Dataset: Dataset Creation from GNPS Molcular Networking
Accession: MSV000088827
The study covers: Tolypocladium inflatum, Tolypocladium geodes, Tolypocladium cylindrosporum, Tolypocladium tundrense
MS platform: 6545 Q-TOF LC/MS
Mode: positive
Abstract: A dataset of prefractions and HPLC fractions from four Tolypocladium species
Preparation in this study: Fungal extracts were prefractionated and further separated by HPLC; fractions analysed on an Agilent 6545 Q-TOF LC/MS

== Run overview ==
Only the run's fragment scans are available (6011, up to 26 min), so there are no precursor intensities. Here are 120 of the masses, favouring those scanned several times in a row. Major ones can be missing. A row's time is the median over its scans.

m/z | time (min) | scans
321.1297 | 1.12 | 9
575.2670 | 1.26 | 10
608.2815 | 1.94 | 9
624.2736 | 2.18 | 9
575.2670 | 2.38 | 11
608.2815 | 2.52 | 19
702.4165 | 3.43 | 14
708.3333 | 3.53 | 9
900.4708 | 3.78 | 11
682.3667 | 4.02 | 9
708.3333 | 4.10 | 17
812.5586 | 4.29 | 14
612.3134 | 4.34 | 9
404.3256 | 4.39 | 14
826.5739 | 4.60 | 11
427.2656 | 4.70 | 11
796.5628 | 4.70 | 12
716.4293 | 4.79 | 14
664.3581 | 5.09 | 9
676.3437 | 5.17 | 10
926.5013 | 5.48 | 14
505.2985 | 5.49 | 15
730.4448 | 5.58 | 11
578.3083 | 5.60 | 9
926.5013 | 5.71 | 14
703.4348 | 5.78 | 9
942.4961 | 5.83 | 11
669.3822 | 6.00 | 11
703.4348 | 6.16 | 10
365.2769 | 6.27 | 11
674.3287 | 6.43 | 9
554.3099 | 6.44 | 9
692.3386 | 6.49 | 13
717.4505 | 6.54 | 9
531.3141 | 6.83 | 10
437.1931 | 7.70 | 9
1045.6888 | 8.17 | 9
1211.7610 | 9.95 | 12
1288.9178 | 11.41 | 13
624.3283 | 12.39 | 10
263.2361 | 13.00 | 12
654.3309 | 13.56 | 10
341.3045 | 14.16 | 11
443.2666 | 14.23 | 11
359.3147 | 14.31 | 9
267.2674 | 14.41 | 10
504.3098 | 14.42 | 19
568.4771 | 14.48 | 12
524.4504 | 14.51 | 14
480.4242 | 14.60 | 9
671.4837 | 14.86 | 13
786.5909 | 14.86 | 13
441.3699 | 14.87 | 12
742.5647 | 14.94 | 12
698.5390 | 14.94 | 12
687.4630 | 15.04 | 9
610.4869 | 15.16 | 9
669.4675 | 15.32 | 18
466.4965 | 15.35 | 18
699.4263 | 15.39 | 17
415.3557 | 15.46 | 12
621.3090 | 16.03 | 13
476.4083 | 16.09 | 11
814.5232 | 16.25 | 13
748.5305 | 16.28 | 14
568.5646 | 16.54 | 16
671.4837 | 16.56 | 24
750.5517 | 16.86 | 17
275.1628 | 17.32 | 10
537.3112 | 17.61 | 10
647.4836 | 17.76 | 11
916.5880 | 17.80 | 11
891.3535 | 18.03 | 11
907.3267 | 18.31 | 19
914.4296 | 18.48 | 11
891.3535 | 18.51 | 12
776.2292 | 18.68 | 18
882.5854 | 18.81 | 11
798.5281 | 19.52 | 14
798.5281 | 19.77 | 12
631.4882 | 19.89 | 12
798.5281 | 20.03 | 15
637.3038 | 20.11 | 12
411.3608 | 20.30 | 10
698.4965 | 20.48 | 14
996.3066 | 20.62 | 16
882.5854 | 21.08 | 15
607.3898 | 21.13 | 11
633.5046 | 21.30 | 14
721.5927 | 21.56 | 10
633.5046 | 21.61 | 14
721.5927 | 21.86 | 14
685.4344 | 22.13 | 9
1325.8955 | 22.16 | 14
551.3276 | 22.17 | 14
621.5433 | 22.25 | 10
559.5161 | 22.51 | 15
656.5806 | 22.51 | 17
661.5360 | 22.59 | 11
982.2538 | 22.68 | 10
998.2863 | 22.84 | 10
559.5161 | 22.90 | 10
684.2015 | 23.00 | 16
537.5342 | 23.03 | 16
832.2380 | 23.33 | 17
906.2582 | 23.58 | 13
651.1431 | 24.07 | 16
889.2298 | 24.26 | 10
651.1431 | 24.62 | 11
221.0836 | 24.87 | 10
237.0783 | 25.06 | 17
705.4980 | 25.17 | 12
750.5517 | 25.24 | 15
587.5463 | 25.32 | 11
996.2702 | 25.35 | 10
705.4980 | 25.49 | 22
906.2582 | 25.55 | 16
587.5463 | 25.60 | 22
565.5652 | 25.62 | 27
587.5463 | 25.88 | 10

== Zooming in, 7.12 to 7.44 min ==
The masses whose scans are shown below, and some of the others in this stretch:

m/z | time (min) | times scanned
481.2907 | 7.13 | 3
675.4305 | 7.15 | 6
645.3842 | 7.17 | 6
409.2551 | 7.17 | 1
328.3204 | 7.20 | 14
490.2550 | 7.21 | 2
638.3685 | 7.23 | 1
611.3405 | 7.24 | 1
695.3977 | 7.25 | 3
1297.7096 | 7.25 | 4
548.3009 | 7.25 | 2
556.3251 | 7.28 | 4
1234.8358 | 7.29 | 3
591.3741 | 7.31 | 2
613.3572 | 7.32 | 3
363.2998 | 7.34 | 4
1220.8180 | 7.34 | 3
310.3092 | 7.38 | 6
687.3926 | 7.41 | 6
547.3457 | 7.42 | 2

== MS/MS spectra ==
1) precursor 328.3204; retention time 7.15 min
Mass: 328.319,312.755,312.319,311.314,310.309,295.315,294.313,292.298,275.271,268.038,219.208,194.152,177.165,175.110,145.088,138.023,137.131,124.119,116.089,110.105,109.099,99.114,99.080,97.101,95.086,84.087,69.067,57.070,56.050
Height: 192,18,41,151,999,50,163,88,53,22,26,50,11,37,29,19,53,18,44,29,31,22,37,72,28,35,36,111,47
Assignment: C20H42NO2+; most likely C20H41NO2 as [M+H]+. No structure assigned. (p = 0.80).
Peak assignments:
328.319: precursor
310.309: C20H40NO+ (H2O lost)
292.298: C20H38N+ (2 H2O lost)
275.271: C20H35+ (2 H2O + NH3 lost)
97.101: C7H13+
57.070: C4H9+
56.050: C3H6N+

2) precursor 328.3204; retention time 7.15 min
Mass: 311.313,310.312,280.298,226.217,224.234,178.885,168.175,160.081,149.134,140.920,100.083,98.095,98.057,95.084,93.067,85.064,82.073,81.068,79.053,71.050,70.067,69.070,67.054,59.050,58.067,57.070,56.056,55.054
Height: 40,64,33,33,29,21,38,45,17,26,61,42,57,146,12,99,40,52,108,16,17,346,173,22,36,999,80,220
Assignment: C20H42NO2+; most likely C20H38O2 as [M+NH4]+. No structure assigned. (p = 0.79).
Peak assignments:
310.312: C20H40NO+ (H2O lost)
85.064: C5H9O+
69.070: C5H9+
67.054: C5H7+
57.070: C4H9+
55.054: C4H7+

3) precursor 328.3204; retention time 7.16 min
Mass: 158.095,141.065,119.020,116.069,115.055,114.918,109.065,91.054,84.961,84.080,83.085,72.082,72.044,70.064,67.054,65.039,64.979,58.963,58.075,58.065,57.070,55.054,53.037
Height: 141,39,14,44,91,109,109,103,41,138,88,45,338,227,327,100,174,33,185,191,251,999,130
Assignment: Ion formula C20H42NO2+; adduct and structure open. (p = 0.98).
Peak assignments:
109.065: C7H9O+
91.054: C7H7+
84.080: C5H10N+
83.085: C6H11+
72.044: C3H6NO+
67.054: C5H7+
65.039: C5H5+
58.065: C3H8N+
57.070: C4H9+
55.054: C4H7+

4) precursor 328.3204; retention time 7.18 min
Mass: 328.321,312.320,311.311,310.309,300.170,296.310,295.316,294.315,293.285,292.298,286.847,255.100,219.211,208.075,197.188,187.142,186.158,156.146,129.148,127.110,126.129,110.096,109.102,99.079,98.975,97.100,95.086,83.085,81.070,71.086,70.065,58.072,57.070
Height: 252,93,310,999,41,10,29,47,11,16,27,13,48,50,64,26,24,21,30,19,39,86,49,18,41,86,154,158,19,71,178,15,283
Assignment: C20H42NO2+; most likely C20H41NO2 as [M+H]+. No structure assigned. (p = 0.78).
Peak assignments:
328.321: precursor
310.309: C20H40NO+ (H2O lost)
197.188: C13H25O+ (C7H17NO lost)
110.096: C7H12N+
109.102: C8H13+
95.086: C7H11+
83.085: C6H11+
71.086: C5H11+
70.065: C4H8N+
57.070: C4H9+

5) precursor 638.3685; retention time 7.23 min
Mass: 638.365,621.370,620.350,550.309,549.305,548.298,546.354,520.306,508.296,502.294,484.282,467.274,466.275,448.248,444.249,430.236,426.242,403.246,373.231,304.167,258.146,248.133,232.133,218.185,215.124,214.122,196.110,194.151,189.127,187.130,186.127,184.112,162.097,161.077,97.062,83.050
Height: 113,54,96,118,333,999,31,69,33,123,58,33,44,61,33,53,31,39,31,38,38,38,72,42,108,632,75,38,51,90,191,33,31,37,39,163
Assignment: Best ion formula, uncertain: C37H52NO8+. (p = 0.78). Class: Naphthopyrans.
Structure candidates for C37H51NO8 [M+H]+, most likely first:
Tolypocladin I, CC(C)(O)C(O)Cc1cccc2[nH]c3c(c12)CC1CCC2(O)C45OC4C4OC(C6OC6(C)C)OC(C)(C)C4OC5CCC2(C)C31C 10%
CC(C)(O)C(O)C1OC2C(OC3CCC4(C)C5(C)c6[nH]c7cccc(CC8OC8(C)C)c7c6CC5CCC4(O)C34OC24)C(C)(C)O1 (in silico) 3%
not listed 87%
Peak assignments:
638.365: precursor
549.305: C33H43NO6+•
548.298: C33H42NO6+ (C4H10O2 lost)
520.306: C32H42NO5+ (C5H10O3 lost)
502.294: C32H40NO4+ (C5H12O4 lost)
448.248: C28H34NO4+ (C9H18O4 lost)
430.236: C28H32NO3+
232.133: C14H18NO2+
214.122: C14H16NO+
189.127: C13H17O+
186.127: C13H16N+

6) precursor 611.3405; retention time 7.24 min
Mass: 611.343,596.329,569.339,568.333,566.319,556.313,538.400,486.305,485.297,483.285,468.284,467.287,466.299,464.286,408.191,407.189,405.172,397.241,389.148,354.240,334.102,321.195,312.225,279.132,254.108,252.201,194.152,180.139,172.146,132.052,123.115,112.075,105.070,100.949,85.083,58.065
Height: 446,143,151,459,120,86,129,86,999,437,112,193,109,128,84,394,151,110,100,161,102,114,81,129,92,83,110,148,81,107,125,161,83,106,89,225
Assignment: Precursor loses HNCO to 568.333, CH3NO to 566.319. Low-mass fragments fit 105.070 C8H9+, 58.065 C3H8N+. No formula scored well. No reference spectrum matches.

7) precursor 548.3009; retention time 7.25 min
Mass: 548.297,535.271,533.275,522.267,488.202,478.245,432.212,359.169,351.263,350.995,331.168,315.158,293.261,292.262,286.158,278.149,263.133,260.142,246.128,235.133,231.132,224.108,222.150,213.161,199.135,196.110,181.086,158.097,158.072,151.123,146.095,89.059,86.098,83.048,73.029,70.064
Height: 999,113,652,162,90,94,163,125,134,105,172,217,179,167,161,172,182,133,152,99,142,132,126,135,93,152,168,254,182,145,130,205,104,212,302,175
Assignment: Low-mass fragments fit 158.097 C11H12N+, 151.123 C9H15N2+, 89.059 C4H9O2+, 73.029 C3H5O2+, 70.064 C4H8N+. Possible markers: 89.059 (polyethylene glycol unit), 70.064 (proline immonium). No formula scored well. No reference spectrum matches.

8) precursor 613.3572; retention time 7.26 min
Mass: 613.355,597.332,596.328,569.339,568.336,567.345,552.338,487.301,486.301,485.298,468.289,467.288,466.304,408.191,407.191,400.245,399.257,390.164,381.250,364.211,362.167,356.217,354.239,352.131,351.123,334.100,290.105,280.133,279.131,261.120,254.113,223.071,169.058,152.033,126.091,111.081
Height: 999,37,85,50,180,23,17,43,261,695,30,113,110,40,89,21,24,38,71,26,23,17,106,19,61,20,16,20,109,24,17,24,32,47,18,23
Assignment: C31H50N4NaO7+; most likely C31H50N4O7 as [M+Na]+. No structure assigned. (p = 0.94).
Peak assignments:
613.355: precursor
596.328: C31H47N3NaO7+ (NH3 lost)
568.336: C30H47N3NaO6+ (CH3NO lost)
169.058: C5H10N2NaO3+
152.033: C7H6NO3+

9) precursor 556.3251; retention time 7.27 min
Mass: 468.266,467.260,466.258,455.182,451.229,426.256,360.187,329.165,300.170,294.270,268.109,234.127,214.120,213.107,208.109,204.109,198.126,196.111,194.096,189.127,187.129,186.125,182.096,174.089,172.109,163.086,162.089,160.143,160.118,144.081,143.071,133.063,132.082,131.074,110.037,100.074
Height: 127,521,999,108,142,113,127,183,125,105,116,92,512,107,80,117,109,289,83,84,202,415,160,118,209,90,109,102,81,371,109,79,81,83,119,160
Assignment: Low-mass fragments fit 160.143 C7H18N3O+, 144.081 C10H10N+. No formula scored well. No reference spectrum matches.

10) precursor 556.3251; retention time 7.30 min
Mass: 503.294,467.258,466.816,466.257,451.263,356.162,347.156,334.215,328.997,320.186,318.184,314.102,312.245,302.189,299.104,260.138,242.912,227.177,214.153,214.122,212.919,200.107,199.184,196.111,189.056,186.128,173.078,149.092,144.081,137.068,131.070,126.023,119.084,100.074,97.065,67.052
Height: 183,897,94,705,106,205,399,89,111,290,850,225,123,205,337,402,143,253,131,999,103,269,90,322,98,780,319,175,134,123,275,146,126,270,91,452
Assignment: Low-mass fragments fit 149.092 C5H13N2O3+, 144.081 C10H10N+, 97.065 C6H9O+. No formula scored well. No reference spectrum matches.

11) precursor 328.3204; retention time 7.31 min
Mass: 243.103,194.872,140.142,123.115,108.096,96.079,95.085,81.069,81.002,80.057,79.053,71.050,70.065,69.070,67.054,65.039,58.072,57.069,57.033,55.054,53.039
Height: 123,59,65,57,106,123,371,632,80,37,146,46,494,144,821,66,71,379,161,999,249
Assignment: C20H42NO2+; most likely C20H41NO2 as [M+H]+. No structure assigned. (p = 0.81).
Peak assignments:
95.085: C7H11+
81.069: C6H9+
79.053: C6H7+
70.065: C4H8N+
69.070: C5H9+
67.054: C5H7+
65.039: C5H5+
57.069: C4H9+
57.033: C3H5O+
55.054: C4H7+
53.039: C4H5+

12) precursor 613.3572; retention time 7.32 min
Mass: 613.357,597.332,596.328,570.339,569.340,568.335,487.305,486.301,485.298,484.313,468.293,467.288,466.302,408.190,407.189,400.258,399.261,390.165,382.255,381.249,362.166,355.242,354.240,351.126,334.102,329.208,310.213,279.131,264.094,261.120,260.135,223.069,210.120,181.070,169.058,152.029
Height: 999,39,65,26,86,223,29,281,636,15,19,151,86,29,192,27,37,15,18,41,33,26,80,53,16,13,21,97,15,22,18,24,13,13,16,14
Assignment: C31H50N4NaO7+; most likely C31H50N4O7 as [M+Na]+. No structure assigned. (p = 0.94).
Peak assignments:
613.357: precursor
596.328: C31H47N3NaO7+ (NH3 lost)
568.335: C30H47N3NaO6+ (CH3NO lost)
466.302: C26H41N3NaO3+ (C5H9NO4 lost)
407.189: C17H28N4NaO6+
362.166: C16H25N3NaO5+
351.126: C13H20N4NaO6+

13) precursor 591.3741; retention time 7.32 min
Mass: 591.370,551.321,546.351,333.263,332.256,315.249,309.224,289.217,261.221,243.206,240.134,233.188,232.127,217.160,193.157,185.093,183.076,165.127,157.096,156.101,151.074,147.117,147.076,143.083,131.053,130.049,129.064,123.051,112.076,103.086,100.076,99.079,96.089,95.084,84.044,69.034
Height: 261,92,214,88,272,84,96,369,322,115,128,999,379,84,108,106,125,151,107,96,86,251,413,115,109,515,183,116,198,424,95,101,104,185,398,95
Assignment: Elutes with scan 8, and together they fit one molecule, C31H50N4O7, as [M+Na]+ there and [M+H]+ here. The ion is then C31H51N4O7+.
Peak assignments:
591.370: precursor
546.351: C30H48N3O6+ (CH3NO lost)
289.217: C19H29O2+
261.221: C18H29O+
243.206: C13H27N2O2+
240.134: C11H18N3O3+
193.157: C11H19N3+•
185.093: C8H13N2O3+
183.076: C8H11N2O3+
165.127: C11H17O+
157.096: C7H13N2O2+
156.101: C8H14NO2+
151.074: C9H11O2+
147.117: C11H15+
147.076: C5H11N2O3+
130.049: C5H8NO3+
112.076: C6H10NO+
103.086: C4H11N2O+
100.076: C5H10NO+
84.044: C4H6NO+
69.034: C4H5O+

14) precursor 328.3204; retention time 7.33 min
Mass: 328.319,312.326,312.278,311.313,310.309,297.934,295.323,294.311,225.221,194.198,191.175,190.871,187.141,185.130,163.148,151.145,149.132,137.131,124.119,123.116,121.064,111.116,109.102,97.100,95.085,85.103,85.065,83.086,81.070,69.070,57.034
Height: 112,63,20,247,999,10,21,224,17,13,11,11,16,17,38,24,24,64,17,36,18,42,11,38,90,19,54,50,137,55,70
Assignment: Ion formula C20H42NO2+; adduct and structure open. (p = 0.98).
Peak assignments:
328.319: precursor
310.309: C20H40NO+ (H2O lost)
111.116: C8H15+
95.085: C7H11+
85.065: C5H9O+
83.086: C6H11+
81.070: C6H9+
69.070: C5H9+
57.034: C3H5O+

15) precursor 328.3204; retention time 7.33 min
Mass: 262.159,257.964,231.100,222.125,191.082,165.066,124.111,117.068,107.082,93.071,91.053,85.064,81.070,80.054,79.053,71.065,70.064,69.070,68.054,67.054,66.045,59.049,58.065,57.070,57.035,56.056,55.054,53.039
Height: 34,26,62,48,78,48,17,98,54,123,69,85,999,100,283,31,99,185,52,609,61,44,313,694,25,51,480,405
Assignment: C20H42NO2+; most likely C20H41NO2 as [M+H]+. No structure assigned. (p = 0.88).
Structure candidates for C20H38O2 [M+NH4]+, most likely first:
oleyl acetate, CCCCCCCCC=CCCCCCCCCOC(C)=O 19%
[(Z)-octadec-8-enyl] acetate, CCCCCCCCCC=CCCCCCCCOC(C)=O 9%
Vaccenyl acetate, CCCCCCC=CCCCCCCCCCCOC(C)=O 6%
not listed 66%
Peak assignments:
91.053: C7H7+
85.064: C5H9O+
81.070: C6H9+
69.070: C5H9+
67.054: C5H7+
59.049: C3H7O+
58.065: C3H8N+
57.070: C4H9+
55.054: C4H7+
53.039: C4H5+

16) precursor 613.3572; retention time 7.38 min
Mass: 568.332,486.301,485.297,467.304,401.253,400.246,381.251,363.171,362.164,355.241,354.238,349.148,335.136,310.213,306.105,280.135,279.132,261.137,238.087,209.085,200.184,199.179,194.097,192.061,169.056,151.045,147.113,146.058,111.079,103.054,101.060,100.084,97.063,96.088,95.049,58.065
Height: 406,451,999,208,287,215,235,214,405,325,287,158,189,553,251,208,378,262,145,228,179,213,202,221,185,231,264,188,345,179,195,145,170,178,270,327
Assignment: C31H50N4NaO7+; most likely C31H50N4O7 as [M+Na]+. No structure assigned. A better scan would help confirm this. (p = 0.90).
Peak assignments:
568.332: C30H47N3NaO6+ (CH3NO lost)
306.105: C12H17N3NaO5+
238.087: C15H12NO2+
194.097: C14H12N+
192.061: C5H10N3O5+
146.058: C7H9NNaO+
103.054: C8H7+
101.060: C5H9O2+
97.063: C4H10NaO+
95.049: C6H7O+
58.065: C3H8N+

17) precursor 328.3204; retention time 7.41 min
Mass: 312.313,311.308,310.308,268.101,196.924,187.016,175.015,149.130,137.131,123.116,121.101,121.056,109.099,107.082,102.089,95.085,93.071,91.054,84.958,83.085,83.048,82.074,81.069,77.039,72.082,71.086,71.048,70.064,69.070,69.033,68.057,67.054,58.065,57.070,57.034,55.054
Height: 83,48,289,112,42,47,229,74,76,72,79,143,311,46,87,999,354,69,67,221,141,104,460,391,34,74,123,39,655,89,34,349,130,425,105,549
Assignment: Ion formula C20H42NO2+; adduct and structure open. (p = 0.99).
Peak assignments:
310.308: C20H40NO+ (H2O lost)
123.116: C9H15+
121.101: C9H13+
95.085: C7H11+
93.071: C7H9+
91.054: C7H7+
83.085: C6H11+
77.039: C6H5+
71.086: C5H11+
69.070: C5H9+
69.033: C4H5O+
67.054: C5H7+
57.070: C4H9+
57.034: C3H5O+
55.054: C4H7+

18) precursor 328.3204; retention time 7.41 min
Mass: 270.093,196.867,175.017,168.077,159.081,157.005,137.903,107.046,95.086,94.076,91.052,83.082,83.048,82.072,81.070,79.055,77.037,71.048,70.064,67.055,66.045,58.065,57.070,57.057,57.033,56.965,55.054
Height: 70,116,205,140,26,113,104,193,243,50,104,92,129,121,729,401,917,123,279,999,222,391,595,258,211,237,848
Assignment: Ion formula C20H42NO2+; adduct and structure open. (p = 0.98).
Peak assignments:
95.086: C7H11+
83.048: C5H7O+
81.070: C6H9+
79.055: C6H7+
67.055: C5H7+
57.070: C4H9+
57.033: C3H5O+
55.054: C4H7+

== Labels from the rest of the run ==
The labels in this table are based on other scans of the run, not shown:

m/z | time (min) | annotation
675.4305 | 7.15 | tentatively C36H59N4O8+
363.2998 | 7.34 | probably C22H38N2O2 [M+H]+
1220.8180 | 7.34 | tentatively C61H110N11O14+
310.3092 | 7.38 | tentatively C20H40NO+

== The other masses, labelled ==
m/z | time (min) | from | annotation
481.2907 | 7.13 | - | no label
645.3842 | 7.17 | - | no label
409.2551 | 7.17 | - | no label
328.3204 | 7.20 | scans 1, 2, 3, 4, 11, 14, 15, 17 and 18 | probably C20H41NO2 [M+H]+
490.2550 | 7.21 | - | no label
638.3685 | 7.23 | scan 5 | tentatively C37H52NO8+
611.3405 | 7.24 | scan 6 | no label
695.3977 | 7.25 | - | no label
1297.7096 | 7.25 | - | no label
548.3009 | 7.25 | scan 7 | no label
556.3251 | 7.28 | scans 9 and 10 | no label
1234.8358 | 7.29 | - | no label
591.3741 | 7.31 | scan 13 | probably C31H50N4O7 [M+H]+
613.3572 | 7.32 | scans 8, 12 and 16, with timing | probably [M+Na]+ of the molecule that gives 591.3741 (C31H50N4O7)
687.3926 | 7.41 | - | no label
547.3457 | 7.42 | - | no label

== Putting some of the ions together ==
- At 7.31 min, 2 masses probably come from one molecule, C31H50N4O7: 591.3741 [M+H]+ and 613.3572 [M+Na]+.